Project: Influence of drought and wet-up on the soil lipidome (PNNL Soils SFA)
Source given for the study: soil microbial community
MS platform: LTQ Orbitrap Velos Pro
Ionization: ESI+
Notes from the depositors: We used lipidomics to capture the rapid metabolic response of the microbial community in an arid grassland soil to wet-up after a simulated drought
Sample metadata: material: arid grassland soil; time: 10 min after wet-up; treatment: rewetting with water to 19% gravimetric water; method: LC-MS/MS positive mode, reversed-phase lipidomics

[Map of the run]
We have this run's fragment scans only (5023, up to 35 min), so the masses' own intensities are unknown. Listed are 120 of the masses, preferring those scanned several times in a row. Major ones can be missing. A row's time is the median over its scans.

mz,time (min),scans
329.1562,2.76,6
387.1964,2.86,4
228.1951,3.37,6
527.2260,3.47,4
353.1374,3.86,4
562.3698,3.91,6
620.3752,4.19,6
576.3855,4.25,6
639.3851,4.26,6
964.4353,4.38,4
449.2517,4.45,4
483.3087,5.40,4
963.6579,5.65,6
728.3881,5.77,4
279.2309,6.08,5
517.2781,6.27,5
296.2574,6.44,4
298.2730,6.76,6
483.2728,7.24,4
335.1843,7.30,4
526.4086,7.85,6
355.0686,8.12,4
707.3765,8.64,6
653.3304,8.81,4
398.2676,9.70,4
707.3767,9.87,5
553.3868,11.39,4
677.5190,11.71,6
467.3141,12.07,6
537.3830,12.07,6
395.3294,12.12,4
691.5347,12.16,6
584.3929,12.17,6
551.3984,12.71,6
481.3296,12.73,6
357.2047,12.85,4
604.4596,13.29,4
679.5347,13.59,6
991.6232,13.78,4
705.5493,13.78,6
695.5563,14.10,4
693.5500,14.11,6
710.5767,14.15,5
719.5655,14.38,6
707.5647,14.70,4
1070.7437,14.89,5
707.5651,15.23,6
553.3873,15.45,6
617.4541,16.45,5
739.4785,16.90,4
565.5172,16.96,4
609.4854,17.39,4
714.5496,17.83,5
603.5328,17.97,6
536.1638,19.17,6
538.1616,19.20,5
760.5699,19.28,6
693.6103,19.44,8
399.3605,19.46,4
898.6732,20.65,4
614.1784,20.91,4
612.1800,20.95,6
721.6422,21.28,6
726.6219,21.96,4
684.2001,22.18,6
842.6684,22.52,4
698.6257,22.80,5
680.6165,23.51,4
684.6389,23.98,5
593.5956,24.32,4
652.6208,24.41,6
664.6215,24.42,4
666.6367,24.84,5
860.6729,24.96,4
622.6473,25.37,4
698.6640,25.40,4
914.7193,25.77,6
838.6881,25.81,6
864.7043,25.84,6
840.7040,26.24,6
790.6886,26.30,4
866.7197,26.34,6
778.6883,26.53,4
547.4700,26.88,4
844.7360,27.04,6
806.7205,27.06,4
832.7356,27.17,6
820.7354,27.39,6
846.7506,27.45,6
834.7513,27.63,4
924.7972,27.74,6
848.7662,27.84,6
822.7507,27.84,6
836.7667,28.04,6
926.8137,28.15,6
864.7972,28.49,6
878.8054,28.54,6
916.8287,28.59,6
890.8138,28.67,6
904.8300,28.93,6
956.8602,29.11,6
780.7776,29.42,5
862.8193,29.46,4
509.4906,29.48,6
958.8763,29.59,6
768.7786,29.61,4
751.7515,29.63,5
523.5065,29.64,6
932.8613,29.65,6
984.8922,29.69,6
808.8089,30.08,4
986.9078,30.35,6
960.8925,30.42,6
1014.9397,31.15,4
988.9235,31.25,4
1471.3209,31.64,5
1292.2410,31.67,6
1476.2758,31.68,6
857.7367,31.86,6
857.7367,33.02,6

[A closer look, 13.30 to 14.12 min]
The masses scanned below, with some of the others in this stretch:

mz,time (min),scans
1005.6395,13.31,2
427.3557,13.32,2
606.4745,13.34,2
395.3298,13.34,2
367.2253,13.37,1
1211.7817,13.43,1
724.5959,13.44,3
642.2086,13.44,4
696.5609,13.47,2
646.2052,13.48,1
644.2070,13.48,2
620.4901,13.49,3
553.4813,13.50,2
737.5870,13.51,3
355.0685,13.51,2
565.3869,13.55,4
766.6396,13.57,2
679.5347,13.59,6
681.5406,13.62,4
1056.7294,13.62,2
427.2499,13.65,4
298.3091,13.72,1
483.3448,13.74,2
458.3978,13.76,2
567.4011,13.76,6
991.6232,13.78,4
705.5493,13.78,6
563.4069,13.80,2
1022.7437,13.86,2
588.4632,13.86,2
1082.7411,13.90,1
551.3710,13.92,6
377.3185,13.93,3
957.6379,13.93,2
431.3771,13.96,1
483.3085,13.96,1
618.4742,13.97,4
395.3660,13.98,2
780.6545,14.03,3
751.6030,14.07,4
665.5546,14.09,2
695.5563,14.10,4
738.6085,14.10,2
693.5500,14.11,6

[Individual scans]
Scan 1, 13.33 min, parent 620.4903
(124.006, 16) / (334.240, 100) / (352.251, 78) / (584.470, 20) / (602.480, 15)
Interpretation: [M+H]+ of C34H69NO6S; a weak lead is Sulfobacin A, CC(C)CCCCCCCCCCCC(O)CC(=O)NC(CS(=O)(=O)O)C(O)CCCCCCCCCCCC(C)C or something close to it. Confidence 0.53.
Peak assignments:
- 124.006 = C2H6NO3S+
- 334.240 = C17H36NO3S+
- 352.251 = C17H38NO4S+
- 584.470 = C34H66NO4S+
- 602.480 = C34H68NO5S+

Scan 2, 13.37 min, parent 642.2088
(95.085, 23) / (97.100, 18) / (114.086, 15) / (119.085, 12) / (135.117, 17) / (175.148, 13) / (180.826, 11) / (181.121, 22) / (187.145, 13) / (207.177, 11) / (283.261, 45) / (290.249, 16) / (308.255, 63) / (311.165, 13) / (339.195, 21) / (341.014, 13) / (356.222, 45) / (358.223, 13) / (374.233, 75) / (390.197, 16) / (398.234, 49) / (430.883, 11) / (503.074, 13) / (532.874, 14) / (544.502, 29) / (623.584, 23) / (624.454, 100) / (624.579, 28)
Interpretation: Likely siloxane background ion. A better scan would help confirm this. Confidence 0.93.

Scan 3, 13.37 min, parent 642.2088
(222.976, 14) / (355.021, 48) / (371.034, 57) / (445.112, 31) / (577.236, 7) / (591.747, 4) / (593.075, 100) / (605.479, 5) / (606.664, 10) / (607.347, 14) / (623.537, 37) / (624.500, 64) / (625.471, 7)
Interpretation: Likely siloxane background ion. A better scan would help confirm this. Confidence 0.93.

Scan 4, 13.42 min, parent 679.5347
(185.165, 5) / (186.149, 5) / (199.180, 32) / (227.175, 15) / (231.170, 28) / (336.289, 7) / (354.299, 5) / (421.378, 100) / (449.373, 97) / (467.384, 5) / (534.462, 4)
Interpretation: Candidate ion formulas, none certain: C36H76N2O7P+ 0.58. If right, neutral C36H75N2O7P, [M+H]+. If C36H76N2O7P+: assigned ions: 534.462 C30H65NO4P+, 467.384 C25H56O5P+, 449.373 C25H54O4P+, 421.378 C24H54O3P+, 354.299 C21H40NO3+, 336.289 C21H38NO2+, 231.170 C11H23N2O3+, 227.175 C12H23N2O2+, 199.180 C11H23N2O+, 186.149 C10H20NO2+, 185.165 C10H21N2O+. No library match.

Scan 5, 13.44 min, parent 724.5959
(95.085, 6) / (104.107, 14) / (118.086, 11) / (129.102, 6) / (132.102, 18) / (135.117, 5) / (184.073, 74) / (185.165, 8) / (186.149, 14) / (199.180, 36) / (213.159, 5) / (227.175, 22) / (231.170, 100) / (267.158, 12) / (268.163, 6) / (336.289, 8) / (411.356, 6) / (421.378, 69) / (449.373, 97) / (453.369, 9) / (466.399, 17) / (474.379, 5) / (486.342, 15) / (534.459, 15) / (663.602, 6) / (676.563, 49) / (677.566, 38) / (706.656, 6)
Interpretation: Low-mass fragments fit 135.117 C10H15+, 132.102 C6H14NO2+, 129.102 C6H13N2O+, 118.086 C5H12NO2+, 104.107 C5H14NO+, 95.085 C7H11+. Formula: undetermined. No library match.

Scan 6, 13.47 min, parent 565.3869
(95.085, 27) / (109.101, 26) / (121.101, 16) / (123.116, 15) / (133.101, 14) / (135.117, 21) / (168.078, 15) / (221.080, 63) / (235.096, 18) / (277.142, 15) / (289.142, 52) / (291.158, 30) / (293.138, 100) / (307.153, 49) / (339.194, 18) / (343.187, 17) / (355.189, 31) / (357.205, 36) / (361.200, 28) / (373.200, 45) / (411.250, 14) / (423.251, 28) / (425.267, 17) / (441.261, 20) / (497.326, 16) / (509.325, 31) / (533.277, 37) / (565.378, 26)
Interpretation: C36H53O5+; most likely C36H52O5 as [M+H]+. No structure assigned. Confidence 0.76.
Peak assignments:
- 95.085 = C7H11+
- 109.101 = C8H13+
- 121.101 = C9H13+
- 123.116 = C9H15+
- 133.101 = C10H13+
- 135.117 = C10H15+
- 168.078 = C9H12O3+•
- 221.080 = C12H13O4+
- 235.096 = C13H15O4+
- 277.142 = C16H21O4+
- 289.142 = C17H21O4+
- 291.158 = C17H23O4+
- 293.138 = C16H21O5+
- 307.153 = C17H23O5+
- 339.194 = C22H27O3+
- 355.189 = C22H27O4+
- 357.205 = C22H29O4+
- 361.200 = C21H29O5+
- 373.200 = C22H29O5+
- 411.250 = C26H35O4+
- 423.251 = C27H35O4+
- 425.267 = C27H37O4+
- 441.261 = C27H37O5+
- 497.326 = C31H45O5+
- 509.325 = C32H45O5+
Possible structures for C36H52O5 [M+H]+ (probability):
- CCC(C)C(=O)C12C(=O)C3=C(OC(C)(C)C4OC34)C(CC=C(C)C)(CC(CC=C(C)C)C1(C)CCC=C(C)C)C2=O (in silico): 0.10
- CCC(C)C(=O)C12C(=O)C3(CC=C(C)CCC=C(C)C)CC(C(C4OC4(C)C)C(CC=C(C)C)(C3=O)C1=O)C2(C)C: 0.04
- none of these: 0.86

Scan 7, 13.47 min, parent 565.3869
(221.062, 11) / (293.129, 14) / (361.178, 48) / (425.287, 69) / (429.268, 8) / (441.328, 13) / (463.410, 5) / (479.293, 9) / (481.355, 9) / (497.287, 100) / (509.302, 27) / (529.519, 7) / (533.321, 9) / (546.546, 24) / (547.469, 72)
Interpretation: Best ion formula, uncertain: C36H53O5+. A better scan would help confirm this. Much of the strong signal is not assigned to this ion.

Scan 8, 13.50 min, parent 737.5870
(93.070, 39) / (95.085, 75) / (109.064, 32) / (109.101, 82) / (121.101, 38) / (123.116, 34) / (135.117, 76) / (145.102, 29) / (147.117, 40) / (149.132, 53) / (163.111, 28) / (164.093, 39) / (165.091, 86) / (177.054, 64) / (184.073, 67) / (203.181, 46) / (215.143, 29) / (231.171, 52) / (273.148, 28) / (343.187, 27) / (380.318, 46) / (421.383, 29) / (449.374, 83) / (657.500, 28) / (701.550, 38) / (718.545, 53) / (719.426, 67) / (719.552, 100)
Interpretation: Low-mass fragments fit 163.111 C11H15O+, 149.132 C11H17+, 147.117 C11H15+, 135.117 C10H15+, 123.116 C9H15+, 121.101 C9H13+, 109.101 C8H13+, 95.085 C7H11+, 93.070 C7H9+. Formula: undetermined. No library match.

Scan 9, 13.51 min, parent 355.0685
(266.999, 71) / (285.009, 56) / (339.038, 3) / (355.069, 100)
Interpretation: Likely siloxane background ion. Confidence 0.95.

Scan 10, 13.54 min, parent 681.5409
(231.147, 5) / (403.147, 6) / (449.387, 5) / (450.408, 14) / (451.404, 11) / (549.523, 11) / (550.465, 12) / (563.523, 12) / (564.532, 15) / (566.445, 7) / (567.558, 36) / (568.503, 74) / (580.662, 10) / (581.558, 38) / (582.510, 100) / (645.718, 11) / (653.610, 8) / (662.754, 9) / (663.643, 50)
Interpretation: Likely inorganic or metal-containing ion. Confidence 0.65.

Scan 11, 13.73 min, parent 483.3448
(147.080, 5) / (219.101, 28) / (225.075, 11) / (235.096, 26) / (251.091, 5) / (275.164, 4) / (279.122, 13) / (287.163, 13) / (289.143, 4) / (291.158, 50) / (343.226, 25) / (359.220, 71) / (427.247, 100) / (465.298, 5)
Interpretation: Best ion formula, uncertain: C31H47O4+. Confidence 0.66.
Peak assignments:
- 147.080 = C10H11O+
- 219.101 = C13H15O3+
- 235.096 = C13H15O4+
- 275.164 = C17H23O3+
- 287.163 = C18H23O3+
- 289.143 = C17H21O4+
- 291.158 = C17H23O4+
- 343.226 = C22H31O3+
- 359.220 = C22H31O4+

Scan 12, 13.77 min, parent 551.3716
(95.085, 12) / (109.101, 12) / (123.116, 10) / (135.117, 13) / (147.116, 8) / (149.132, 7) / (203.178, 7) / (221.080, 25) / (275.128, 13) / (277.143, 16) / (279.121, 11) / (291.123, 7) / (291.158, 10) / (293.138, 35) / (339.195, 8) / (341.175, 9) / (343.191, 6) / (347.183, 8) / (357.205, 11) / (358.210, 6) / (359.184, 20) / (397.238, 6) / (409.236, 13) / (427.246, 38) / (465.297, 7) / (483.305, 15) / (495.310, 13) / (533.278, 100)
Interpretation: Best ion formula, uncertain: C35H51O5+. Confidence 0.72. Class: Prenol lipids.
Peak assignments:
- 95.085 = C7H11+
- 109.101 = C8H13+
- 123.116 = C9H15+
- 135.117 = C10H15+
- 147.116 = C11H15+
- 149.132 = C11H17+
- 203.178 = C15H23+
- 221.080 = C12H13O4+
- 275.128 = C16H19O4+
- 277.143 = C16H21O4+
- 279.121 = C15H19O5+
- 291.123 = C16H19O5+
- 291.158 = C17H23O4+
- 293.138 = C16H21O5+
- 339.195 = C22H27O3+
- 341.175 = C21H25O4+
- 347.183 = C20H27O5+
- 357.205 = C22H29O4+
- 359.184 = C21H27O5+
- 409.236 = C26H33O4+
- 427.246 = C26H35O5+
- 465.297 = C30H41O4+
- 495.310 = C31H43O5+
Possible structures for C35H50O5 [M+H]+ (probability):
- CC(C)=CCCC1(C)C(CC=C(C)C)CC2(CC=C(C)C)C(=O)C1(C(=O)C(C)C)C(=O)C1=C2OC(C)(C)C2OC12 (in silico): 0.06
- CC(C)=CCCC(C)=CCC12CC3C(C4OC4(C)C)C(CC=C(C)C)(C1=O)C(=O)C(C(=O)C(C)C)(C2=O)C3(C)C: 0.04
- none of these: 0.90

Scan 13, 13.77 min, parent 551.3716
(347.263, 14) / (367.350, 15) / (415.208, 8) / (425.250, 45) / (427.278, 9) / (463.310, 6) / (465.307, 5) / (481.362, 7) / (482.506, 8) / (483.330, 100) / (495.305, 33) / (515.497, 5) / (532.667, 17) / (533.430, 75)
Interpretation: Best ion formula, uncertain: C35H51O5+. A better scan would help confirm this. Much of the strong signal is not assigned to this ion.

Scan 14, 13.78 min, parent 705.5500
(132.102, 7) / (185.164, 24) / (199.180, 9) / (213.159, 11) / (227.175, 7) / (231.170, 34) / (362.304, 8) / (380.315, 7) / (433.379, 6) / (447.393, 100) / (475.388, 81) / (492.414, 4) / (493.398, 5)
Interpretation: Candidate ion formulas, none certain: C38H78N2O7P+ 0.65. If right, neutral C38H77N2O7P, [M+H]+. If C38H78N2O7P+: fragments: 493.398 C27H58O5P+, 492.414 C27H59NO4P+, 475.388 C27H56O4P+, 447.393 C26H56O3P+, 433.379 C25H54O3P+, 380.315 C23H42NO3+, 362.304 C23H40NO2+, 231.170 C11H23N2O3+, 227.175 C12H23N2O2+, 213.159 C11H21N2O2+, 199.180 C11H23N2O+, 185.164 C10H21N2O+, 132.102 C6H14NO2+. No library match.

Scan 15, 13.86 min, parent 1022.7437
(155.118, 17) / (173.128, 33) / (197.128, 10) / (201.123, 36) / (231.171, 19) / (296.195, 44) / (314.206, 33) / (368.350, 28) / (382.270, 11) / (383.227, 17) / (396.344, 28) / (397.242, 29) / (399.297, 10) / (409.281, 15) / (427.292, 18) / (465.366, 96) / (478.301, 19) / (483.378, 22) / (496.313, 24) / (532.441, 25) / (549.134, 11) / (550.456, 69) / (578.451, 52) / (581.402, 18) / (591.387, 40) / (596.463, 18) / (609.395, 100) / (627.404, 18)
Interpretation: Low-mass fragments fit 173.128 C8H17N2O2+, 155.118 C8H15N2O+. Formula: undetermined. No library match.

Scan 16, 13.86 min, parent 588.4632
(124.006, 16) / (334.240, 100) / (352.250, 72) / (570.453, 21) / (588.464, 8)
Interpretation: [M+H]+ of C33H65NO5S; a weak lead is CCCCCCC=CCCCCCCCC(=O)NC(CS(=O)(=O)O)C(O)CCCCCCCCCCCCCC or something close to it. Confidence 0.59.
Peak assignments:
- 124.006 = C2H6NO3S+
- 334.240 = C17H36NO3S+
- 352.250 = C17H38NO4S+
- 570.453 = C33H64NO4S+
- 588.464 = C33H66NO5S+ (precursor)

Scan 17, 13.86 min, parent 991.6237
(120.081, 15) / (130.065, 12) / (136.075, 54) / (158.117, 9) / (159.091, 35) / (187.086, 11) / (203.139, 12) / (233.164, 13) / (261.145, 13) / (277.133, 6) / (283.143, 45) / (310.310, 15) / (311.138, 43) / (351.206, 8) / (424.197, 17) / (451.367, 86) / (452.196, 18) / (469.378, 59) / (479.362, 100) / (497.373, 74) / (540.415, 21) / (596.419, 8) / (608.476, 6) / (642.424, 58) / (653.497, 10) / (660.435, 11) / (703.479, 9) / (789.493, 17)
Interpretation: Low-mass fragments fit 159.091 C10H11N2+, 158.117 C8H16NO2+, 136.075 C8H10NO+, 130.065 C9H8N+, 120.081 C8H10N+. Possible markers: 159.091 (tryptophan immonium), 136.075 (tyrosine immonium). Formula: undetermined. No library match.

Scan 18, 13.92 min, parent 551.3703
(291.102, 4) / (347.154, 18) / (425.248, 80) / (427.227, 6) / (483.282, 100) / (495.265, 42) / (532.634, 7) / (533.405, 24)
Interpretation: Best ion formula, uncertain: C35H51O5+. A better scan would help confirm this. Much of the strong signal is not assigned to this ion.

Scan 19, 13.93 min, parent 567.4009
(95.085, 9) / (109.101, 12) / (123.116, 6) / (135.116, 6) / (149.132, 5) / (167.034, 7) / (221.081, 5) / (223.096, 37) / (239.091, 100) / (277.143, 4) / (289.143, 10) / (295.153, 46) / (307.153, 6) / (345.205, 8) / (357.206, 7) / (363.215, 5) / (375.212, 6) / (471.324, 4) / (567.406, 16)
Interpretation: [M+H]+ of C36H54O5; a weak lead is Furoadhyperforin B, CCC(C)C(=O)C12C(=O)C3=C(OC(C(C)(C)O)C3)C(CC=C(C)C)(CC(CC=C(C)C)C1(C)CCC=C(C)C)C2=O or something close to it. Confidence 0.52.
Peak assignments:
- 95.085 = C7H11+
- 109.101 = C8H13+
- 123.116 = C9H15+
- 135.116 = C10H15+
- 149.132 = C11H17+
- 167.034 = C8H7O4+
- 221.081 = C12H13O4+
- 223.096 = C12H15O4+
- 239.091 = C12H15O5+
- 277.143 = C16H21O4+
- 289.143 = C17H21O4+
- 295.153 = C16H23O5+
- 307.153 = C17H23O5+
- 345.205 = C21H29O4+
- 357.206 = C22H29O4+
- 363.215 = C21H31O5+
- 471.324 = C33H43O2+
- 567.406 = C36H55O5+ (precursor)

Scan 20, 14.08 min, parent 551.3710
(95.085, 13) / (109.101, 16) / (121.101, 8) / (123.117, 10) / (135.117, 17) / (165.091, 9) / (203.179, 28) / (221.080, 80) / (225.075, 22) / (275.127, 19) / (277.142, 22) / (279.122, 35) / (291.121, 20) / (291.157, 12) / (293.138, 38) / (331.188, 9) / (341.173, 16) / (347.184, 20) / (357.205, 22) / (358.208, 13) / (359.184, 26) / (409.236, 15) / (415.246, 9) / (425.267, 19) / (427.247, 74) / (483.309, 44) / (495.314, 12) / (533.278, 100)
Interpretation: Best ion formula, uncertain: C35H51O5+. Confidence 0.72.
Peak assignments:
- 95.085 = C7H11+
- 109.101 = C8H13+
- 121.101 = C9H13+
- 123.117 = C9H15+
- 135.117 = C10H15+
- 165.091 = C10H13O2+
- 203.179 = C15H23+
- 221.080 = C12H13O4+
- 225.075 = C11H13O5+
- 275.127 = C16H19O4+
- 277.142 = C16H21O4+
- 279.122 = C15H19O5+
- 291.121 = C16H19O5+
- 291.157 = C17H23O4+
- 293.138 = C16H21O5+
- 341.173 = C21H25O4+
- 347.184 = C20H27O5+
- 357.205 = C22H29O4+
- 359.184 = C21H27O5+
- 409.236 = C26H33O4+
- 415.246 = C25H35O5+
- 425.267 = C27H37O4+
- 427.247 = C26H35O5+
- 483.309 = C30H43O5+
Possible structures for C35H50O5 [M+H]+ (probability):
- CC(C)=CCCC1(C)C(CC=C(C)C)CC2(CC=C(C)C)C(=O)C1(C(=O)C(C)C)C(=O)C1=C2OC(C)(C)C2OC12 (in silico): 0.06
- CC(C)=CCCC(C)=CCC12CC3C(C4OC4(C)C)C(CC=C(C)C)(C1=O)C(=O)C(C(=O)C(C)C)(C2=O)C3(C)C: 0.04
- none of these: 0.90

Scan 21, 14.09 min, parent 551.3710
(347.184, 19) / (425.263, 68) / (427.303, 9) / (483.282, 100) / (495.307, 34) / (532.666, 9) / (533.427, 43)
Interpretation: Best ion formula, uncertain: C35H51O5+. A better scan would help confirm this. Much of the strong signal is not assigned to this ion.

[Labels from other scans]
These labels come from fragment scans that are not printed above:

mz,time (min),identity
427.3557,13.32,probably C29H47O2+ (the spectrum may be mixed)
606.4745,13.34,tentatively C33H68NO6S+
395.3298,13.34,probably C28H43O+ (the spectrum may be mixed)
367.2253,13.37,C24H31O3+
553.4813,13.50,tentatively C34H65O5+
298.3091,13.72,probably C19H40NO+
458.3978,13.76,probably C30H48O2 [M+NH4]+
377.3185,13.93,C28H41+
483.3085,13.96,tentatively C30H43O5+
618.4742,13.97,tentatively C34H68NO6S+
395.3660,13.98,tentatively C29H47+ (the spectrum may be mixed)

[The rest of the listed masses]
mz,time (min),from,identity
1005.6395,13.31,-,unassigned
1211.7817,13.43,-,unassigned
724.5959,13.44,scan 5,unassigned
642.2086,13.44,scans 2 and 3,probably a siloxane background ion
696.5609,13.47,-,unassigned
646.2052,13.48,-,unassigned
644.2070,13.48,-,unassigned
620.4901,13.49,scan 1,"tentatively Sulfobacin A or an isomer, C34H69NO6S [M+H]+"
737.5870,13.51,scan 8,unassigned
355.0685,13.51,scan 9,probably a siloxane background ion
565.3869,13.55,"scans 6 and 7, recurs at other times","probably C36H52O5 [M+H]+ (perhaps background, or a peak's tail)"
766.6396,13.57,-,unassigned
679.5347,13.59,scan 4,unassigned
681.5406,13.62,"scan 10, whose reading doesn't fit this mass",unassigned
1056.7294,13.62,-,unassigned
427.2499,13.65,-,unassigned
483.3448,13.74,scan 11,tentatively C31H47O4+
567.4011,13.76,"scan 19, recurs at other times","tentatively Furoadhyperforin B or an isomer, C36H54O5 [M+H]+ (perhaps background, or a peak's tail)"
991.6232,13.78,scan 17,unassigned
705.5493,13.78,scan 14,unassigned
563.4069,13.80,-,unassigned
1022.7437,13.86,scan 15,unassigned
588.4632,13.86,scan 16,"tentatively CCCCCCC=CCCCCCCCC(=O)NC(CS(=O)(=O)O)C(O)CCCCCCCCCCCCCC or an isomer, C33H65NO5S [M+H]+"
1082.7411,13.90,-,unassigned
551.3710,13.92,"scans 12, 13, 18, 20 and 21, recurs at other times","tentatively C35H51O5+ (perhaps background, or a peak's tail)"
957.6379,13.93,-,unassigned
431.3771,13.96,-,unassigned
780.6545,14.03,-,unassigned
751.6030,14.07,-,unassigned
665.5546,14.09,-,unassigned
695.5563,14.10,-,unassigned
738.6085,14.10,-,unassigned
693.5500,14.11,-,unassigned